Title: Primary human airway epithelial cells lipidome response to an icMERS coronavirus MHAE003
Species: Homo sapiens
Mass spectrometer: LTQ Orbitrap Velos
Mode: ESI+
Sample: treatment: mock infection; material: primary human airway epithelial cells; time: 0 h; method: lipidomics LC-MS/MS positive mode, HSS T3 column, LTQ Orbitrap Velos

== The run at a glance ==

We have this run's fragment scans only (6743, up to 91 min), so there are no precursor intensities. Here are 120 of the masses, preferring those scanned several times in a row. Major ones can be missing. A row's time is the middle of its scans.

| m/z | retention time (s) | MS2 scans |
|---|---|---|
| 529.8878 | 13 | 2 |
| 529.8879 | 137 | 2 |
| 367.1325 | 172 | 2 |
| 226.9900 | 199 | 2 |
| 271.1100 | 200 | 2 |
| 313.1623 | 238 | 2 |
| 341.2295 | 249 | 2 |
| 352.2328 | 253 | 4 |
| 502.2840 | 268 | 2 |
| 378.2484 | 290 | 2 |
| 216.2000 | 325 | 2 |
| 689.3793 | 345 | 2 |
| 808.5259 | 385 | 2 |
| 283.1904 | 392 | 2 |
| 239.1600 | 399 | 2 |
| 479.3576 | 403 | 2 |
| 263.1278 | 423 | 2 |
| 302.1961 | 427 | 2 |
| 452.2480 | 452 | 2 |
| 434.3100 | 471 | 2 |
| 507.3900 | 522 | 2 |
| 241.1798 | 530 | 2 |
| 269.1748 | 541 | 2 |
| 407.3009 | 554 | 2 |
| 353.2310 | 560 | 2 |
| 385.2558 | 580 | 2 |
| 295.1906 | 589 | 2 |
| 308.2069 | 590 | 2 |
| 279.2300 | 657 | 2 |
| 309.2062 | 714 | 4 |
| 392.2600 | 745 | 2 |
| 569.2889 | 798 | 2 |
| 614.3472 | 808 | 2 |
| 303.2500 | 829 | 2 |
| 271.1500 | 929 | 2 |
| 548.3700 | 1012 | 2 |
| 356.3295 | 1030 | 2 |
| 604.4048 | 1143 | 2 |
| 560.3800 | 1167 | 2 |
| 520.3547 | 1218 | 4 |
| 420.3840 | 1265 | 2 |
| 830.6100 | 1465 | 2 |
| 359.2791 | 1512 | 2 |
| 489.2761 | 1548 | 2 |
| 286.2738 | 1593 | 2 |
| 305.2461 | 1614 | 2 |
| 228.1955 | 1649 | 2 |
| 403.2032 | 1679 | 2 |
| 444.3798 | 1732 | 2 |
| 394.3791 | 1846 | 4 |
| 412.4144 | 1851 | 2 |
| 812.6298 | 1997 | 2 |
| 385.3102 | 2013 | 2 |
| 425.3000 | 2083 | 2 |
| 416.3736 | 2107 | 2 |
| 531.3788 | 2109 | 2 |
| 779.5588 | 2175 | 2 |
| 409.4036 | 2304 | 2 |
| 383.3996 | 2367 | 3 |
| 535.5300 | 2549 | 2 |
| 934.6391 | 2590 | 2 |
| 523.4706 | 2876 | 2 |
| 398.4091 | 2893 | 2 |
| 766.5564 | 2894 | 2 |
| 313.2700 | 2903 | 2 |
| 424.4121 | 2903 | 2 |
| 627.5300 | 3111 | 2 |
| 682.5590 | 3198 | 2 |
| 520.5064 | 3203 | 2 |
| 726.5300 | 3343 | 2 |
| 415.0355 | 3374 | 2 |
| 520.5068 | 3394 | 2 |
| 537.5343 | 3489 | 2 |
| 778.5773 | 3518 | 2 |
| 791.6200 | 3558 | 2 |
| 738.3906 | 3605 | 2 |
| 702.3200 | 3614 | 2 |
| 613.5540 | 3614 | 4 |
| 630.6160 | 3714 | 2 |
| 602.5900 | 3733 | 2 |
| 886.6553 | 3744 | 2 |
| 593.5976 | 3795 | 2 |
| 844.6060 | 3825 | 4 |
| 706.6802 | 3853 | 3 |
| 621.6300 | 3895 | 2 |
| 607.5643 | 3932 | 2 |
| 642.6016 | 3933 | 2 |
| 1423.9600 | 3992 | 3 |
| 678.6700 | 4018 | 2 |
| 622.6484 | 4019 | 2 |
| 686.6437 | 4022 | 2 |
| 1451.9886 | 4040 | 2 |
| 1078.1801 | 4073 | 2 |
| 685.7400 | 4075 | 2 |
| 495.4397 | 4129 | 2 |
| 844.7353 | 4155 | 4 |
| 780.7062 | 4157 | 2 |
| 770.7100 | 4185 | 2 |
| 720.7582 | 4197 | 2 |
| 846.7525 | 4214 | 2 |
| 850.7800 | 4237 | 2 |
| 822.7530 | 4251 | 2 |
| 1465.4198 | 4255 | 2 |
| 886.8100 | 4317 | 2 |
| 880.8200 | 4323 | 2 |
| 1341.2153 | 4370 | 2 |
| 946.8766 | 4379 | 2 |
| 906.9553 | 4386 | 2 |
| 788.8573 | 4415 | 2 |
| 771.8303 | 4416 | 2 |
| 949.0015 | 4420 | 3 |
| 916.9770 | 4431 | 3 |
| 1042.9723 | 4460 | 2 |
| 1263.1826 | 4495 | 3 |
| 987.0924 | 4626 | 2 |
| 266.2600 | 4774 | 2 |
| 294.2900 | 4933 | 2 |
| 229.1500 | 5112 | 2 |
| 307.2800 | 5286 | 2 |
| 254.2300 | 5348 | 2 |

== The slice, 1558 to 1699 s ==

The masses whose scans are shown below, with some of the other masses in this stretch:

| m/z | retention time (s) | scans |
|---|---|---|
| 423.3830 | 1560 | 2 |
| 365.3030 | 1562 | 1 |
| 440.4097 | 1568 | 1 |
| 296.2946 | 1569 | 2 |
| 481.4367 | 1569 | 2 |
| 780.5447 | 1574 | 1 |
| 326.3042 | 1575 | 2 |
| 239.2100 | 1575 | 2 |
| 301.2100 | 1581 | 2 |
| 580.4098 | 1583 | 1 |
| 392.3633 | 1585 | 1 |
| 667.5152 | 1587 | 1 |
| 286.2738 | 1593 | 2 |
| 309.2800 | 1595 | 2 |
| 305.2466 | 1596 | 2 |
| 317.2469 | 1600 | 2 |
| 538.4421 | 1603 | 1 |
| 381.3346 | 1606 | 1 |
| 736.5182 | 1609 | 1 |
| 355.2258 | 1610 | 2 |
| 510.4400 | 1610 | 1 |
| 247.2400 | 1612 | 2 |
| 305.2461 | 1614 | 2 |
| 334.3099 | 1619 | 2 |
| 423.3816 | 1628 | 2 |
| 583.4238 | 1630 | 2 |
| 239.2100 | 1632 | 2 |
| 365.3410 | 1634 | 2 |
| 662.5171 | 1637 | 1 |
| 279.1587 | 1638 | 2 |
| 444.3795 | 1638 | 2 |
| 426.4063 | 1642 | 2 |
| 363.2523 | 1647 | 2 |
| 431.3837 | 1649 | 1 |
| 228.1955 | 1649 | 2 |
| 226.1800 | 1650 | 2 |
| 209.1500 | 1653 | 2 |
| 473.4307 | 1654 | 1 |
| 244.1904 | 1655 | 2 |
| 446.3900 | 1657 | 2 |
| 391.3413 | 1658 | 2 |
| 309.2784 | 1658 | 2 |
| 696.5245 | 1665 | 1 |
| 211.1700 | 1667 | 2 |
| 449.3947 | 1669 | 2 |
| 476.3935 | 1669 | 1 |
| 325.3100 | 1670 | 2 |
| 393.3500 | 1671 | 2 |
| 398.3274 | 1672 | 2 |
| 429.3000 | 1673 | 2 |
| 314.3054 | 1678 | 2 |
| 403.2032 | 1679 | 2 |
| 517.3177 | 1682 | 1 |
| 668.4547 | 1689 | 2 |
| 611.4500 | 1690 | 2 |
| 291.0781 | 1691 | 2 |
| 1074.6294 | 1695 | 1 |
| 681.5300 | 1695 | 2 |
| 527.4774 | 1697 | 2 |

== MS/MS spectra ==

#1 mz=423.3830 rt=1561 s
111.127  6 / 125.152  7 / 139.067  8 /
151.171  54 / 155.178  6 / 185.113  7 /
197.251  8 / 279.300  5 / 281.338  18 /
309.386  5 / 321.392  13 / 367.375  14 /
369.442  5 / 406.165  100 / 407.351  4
The ion is C27H51O3+. This scan alone may not settle the call. Some main peaks are unassigned, so the spectrum may be mixed.

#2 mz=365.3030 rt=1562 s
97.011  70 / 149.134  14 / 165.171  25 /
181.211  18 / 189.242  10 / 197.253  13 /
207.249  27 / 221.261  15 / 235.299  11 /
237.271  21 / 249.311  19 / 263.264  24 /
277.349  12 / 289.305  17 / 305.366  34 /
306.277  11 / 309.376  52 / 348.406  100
Ion formula probably C23H41O3+. This scan alone may not settle the call.

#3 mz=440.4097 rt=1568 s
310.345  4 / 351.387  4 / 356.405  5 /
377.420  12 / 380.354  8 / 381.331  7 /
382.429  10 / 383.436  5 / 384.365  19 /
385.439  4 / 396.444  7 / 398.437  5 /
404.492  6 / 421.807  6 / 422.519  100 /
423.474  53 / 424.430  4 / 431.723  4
Ion formula probably C27H54NO3+. This scan alone may not settle the call. Some main peaks are unassigned, so the spectrum may be mixed.

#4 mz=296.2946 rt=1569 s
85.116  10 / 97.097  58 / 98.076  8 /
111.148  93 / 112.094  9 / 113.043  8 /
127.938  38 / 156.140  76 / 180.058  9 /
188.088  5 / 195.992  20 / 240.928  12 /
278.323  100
Ion formula probably C19H38NO+. This scan alone may not settle the call. Some main peaks are unassigned, so the spectrum may be mixed.

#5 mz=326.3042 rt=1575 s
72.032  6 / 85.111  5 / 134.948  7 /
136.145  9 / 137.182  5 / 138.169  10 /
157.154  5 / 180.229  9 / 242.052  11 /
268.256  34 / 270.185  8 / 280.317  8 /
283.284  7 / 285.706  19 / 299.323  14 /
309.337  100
The ion is C20H40NO2+. Some main peaks are unassigned, so the spectrum may be mixed.

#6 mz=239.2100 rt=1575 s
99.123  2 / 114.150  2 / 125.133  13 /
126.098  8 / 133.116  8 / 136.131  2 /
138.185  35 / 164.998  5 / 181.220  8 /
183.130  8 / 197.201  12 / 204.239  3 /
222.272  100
The ion is C14H27N2O+. This scan alone may not settle the call. Some main peaks are unassigned, so the spectrum may be mixed.

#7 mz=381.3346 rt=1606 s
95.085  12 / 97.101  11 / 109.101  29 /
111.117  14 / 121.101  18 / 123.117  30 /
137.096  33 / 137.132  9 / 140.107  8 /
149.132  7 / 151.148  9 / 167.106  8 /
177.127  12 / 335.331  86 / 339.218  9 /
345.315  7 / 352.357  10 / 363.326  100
The ion is C24H45O3+.
Peaks:
- 95.085 = C7H11+
- 97.101 = C7H13+
- 109.101 = C8H13+
- 111.117 = C8H15+
- 121.101 = C9H13+
- 123.117 = C9H15+
- 137.096 = C9H13O+
- 137.132 = C10H17+
- 149.132 = C11H17+
- 151.148 = C11H19+
- 167.106 = C10H15O2+
- 177.127 = C12H17O+
- 335.331 = C23H43O+
- 345.315 = C24H41O+
- 363.326 = C24H43O2+

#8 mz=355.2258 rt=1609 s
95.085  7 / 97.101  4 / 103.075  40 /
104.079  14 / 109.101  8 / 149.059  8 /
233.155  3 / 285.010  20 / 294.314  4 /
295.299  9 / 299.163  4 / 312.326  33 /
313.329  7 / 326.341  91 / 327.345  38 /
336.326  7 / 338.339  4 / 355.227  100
Ion formula probably C23H31O3+. This scan alone may not settle the call.

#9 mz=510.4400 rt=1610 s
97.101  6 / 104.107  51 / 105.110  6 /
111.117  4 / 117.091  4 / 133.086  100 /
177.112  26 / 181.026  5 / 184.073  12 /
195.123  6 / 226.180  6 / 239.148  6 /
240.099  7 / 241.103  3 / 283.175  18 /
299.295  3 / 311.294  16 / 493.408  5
Low-mass fragments fit 104.107 C5H14NO+, 97.101 C7H13+. No confident formula. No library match.

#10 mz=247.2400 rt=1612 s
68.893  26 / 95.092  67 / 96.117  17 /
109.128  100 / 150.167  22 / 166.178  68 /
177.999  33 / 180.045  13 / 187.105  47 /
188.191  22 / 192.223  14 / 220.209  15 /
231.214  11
The ion is C18H31+. This scan alone may not settle the call. Some main peaks are unassigned, so the spectrum may be mixed.

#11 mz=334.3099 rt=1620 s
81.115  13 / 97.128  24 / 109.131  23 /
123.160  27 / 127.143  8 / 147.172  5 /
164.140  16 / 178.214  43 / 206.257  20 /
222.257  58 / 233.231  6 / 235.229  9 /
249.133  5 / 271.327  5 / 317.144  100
The ion is C22H40NO+. This scan alone may not settle the call. Some main peaks are unassigned, so the spectrum may be mixed.

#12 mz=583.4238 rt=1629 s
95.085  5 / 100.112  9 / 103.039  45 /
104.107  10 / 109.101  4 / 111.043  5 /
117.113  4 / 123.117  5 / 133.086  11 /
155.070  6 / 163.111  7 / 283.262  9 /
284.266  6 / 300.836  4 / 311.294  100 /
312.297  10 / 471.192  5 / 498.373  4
Low-mass fragments fit 104.107 C5H14NO+, 103.039 C4H7O3+, 100.112 C6H14N+. No confident formula. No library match.

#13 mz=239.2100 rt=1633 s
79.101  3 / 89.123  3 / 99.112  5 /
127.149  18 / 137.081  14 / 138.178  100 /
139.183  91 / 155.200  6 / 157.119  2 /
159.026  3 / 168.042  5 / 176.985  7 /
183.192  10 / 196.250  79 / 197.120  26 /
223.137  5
The ion is C14H27N2O+. This scan alone may not settle the call. Some main peaks are unassigned, so the spectrum may be mixed.

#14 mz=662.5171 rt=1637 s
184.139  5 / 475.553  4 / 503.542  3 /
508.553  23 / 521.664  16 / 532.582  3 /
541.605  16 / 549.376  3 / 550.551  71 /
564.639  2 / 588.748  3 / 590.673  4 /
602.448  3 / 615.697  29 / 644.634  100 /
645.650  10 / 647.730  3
Reads as inorganic or metal-containing ion.

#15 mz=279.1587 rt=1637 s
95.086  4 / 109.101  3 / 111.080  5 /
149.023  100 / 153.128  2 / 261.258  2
[M+H]+ of C16H22O4; a weak lead is Dibutyl phthalate, CCCCOC(=O)c1ccccc1C(=O)OCCCC or something close to it. Class: Benzene and substituted derivatives.
Peaks:
- 111.080 = C7H11O+
- 149.023 = C8H5O3+

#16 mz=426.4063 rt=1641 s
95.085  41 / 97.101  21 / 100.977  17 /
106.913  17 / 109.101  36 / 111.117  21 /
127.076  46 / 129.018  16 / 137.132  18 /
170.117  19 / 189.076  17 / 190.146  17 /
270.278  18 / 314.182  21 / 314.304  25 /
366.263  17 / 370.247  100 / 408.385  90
Low-mass fragments fit 137.132 C10H17+, 127.076 C7H11O2+, 111.117 C8H15+, 109.101 C8H13+, 97.101 C7H13+, 95.085 C7H11+. No confident formula. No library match.

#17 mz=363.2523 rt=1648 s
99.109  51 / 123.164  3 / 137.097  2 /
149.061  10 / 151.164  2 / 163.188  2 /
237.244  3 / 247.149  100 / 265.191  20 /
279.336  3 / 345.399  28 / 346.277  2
Ion formula probably C22H35O4+.

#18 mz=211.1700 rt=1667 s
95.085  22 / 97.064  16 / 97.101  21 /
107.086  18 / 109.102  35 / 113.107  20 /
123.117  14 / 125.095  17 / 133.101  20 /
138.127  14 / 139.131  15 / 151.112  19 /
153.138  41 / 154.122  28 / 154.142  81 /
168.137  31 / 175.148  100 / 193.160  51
Losses from the precursor: H2O to 193.160, 2 H2O to 175.148. Low-mass fragments fit 123.117 C9H15+, 109.102 C8H13+, 107.086 C8H11+, 97.101 C7H13+, 95.085 C7H11+. No confident formula. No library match.

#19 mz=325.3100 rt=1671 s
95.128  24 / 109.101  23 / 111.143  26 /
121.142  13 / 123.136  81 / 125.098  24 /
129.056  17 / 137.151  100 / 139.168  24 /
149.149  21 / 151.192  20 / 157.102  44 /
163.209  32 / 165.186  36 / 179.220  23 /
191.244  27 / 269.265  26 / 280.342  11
The ion is C21H41O2+. This scan alone may not settle the call. Some main peaks are unassigned, so the spectrum may be mixed.

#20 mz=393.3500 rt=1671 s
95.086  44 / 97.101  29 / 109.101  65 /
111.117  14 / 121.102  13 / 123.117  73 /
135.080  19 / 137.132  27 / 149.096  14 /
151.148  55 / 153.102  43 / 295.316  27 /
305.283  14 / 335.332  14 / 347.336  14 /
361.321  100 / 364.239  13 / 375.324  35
Low-mass fragments fit 151.148 C11H19+, 149.096 C10H13O+, 137.132 C10H17+, 123.117 C9H15+, 121.102 C9H13+, 111.117 C8H15+, 109.101 C8H13+, 97.101 C7H13+, 95.086 C7H11+. No confident formula. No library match.

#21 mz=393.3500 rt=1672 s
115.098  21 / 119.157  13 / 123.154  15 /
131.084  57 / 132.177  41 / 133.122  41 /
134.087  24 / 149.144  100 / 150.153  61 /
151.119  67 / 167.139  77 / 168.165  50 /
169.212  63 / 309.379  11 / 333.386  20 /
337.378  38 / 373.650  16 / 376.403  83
Low-mass fragments fit 133.122 C7H17O2+, 115.098 C4H11N4+. No confident formula. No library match.

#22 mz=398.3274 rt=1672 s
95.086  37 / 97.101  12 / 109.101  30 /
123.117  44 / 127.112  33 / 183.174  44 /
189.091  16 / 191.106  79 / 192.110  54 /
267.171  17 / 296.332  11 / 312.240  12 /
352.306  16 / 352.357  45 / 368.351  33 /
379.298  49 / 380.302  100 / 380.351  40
Low-mass fragments fit 123.117 C9H15+, 109.101 C8H13+, 97.101 C7H13+, 95.086 C7H11+. No confident formula. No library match.

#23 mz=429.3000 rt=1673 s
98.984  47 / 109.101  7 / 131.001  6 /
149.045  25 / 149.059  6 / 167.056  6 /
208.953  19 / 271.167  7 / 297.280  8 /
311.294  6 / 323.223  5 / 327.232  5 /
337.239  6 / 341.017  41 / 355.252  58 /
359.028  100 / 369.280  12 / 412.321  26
Losses from the precursor: C2H4O2 to 369.280. Low-mass fragments fit 109.101 C8H13+. No confident formula. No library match.

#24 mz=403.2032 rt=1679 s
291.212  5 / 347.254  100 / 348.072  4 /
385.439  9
Ion formula probably C23H32O4P+. This scan alone may not settle the call. Some main peaks are unassigned, so the spectrum may be mixed.

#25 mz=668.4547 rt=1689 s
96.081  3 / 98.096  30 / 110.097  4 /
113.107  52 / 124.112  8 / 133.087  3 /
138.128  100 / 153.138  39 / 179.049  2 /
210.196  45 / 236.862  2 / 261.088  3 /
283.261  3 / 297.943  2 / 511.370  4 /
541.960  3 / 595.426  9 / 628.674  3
Low-mass fragments fit 153.138 C9H17N2+, 138.128 C9H16N+, 124.112 C8H14N+, 113.107 C6H13N2+, 98.096 C6H12N+. No confident formula. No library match.

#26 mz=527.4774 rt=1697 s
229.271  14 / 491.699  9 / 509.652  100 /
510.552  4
The ion is C31H63N2O4+. This scan alone may not settle the call. Some main peaks are unassigned, so the spectrum may be mixed.

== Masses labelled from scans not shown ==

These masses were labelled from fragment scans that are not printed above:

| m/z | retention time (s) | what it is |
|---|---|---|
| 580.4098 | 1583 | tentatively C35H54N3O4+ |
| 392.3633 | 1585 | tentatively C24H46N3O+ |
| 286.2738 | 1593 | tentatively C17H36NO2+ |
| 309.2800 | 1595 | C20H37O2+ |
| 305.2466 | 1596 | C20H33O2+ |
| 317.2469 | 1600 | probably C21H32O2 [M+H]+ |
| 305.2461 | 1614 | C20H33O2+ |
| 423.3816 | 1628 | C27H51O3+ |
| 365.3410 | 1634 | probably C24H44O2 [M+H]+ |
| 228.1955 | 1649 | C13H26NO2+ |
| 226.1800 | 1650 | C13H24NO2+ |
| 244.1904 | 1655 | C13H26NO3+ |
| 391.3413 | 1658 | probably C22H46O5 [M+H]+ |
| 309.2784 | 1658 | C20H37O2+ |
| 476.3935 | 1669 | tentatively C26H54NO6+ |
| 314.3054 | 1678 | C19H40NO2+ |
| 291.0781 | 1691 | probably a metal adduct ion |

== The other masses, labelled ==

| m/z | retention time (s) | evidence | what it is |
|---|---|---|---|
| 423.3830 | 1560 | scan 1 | probably C27H51O3+ (the spectrum may be mixed) |
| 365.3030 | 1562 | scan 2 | tentatively C23H41O3+ |
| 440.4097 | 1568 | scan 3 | tentatively C27H54NO3+ (the spectrum may be mixed) |
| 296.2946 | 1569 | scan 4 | tentatively C19H38NO+ (the spectrum may be mixed) |
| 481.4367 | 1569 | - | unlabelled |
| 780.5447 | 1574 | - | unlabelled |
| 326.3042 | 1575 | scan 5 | probably C20H40NO2+ (the spectrum may be mixed) |
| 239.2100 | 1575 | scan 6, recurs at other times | probably C14H27N2O+ (the spectrum may be mixed) (perhaps background, or a peak's tail) |
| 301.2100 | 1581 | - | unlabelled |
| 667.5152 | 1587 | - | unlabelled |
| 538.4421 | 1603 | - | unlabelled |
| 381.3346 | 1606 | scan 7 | C24H45O3+ |
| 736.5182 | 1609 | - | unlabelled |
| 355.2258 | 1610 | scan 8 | tentatively C23H31O3+ |
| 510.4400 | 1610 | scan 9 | unlabelled |
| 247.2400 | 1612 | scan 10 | probably C18H31+ (the spectrum may be mixed) |
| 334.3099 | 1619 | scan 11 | probably C22H40NO+ (the spectrum may be mixed) |
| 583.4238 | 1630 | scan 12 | unlabelled |
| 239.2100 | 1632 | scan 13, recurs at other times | probably C14H27N2O+ (the spectrum may be mixed) (perhaps background, or a peak's tail) |
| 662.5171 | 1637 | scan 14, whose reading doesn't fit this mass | unlabelled |
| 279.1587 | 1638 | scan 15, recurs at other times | tentatively Dibutyl phthalate or an isomer, C16H22O4 [M+H]+, usually a lab contaminant (perhaps background, or a peak's tail) |
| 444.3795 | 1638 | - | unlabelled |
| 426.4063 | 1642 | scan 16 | unlabelled |
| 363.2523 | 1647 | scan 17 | tentatively C22H35O4+ |
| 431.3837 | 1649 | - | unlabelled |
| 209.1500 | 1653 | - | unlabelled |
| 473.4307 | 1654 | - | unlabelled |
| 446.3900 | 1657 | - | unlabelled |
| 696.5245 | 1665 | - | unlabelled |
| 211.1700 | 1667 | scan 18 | unlabelled |
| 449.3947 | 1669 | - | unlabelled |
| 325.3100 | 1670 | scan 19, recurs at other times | probably C21H41O2+ (the spectrum may be mixed) (perhaps background, or a peak's tail) |
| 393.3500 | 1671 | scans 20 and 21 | unlabelled |
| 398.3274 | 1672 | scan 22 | unlabelled |
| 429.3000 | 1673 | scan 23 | unlabelled |
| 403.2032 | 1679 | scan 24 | tentatively C23H32O4P+ (the spectrum may be mixed) |
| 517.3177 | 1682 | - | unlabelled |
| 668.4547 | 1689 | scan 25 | unlabelled |
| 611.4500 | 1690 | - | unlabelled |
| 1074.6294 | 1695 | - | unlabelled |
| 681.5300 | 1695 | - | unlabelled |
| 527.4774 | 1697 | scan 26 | probably C31H63N2O4+ (the spectrum may be mixed) |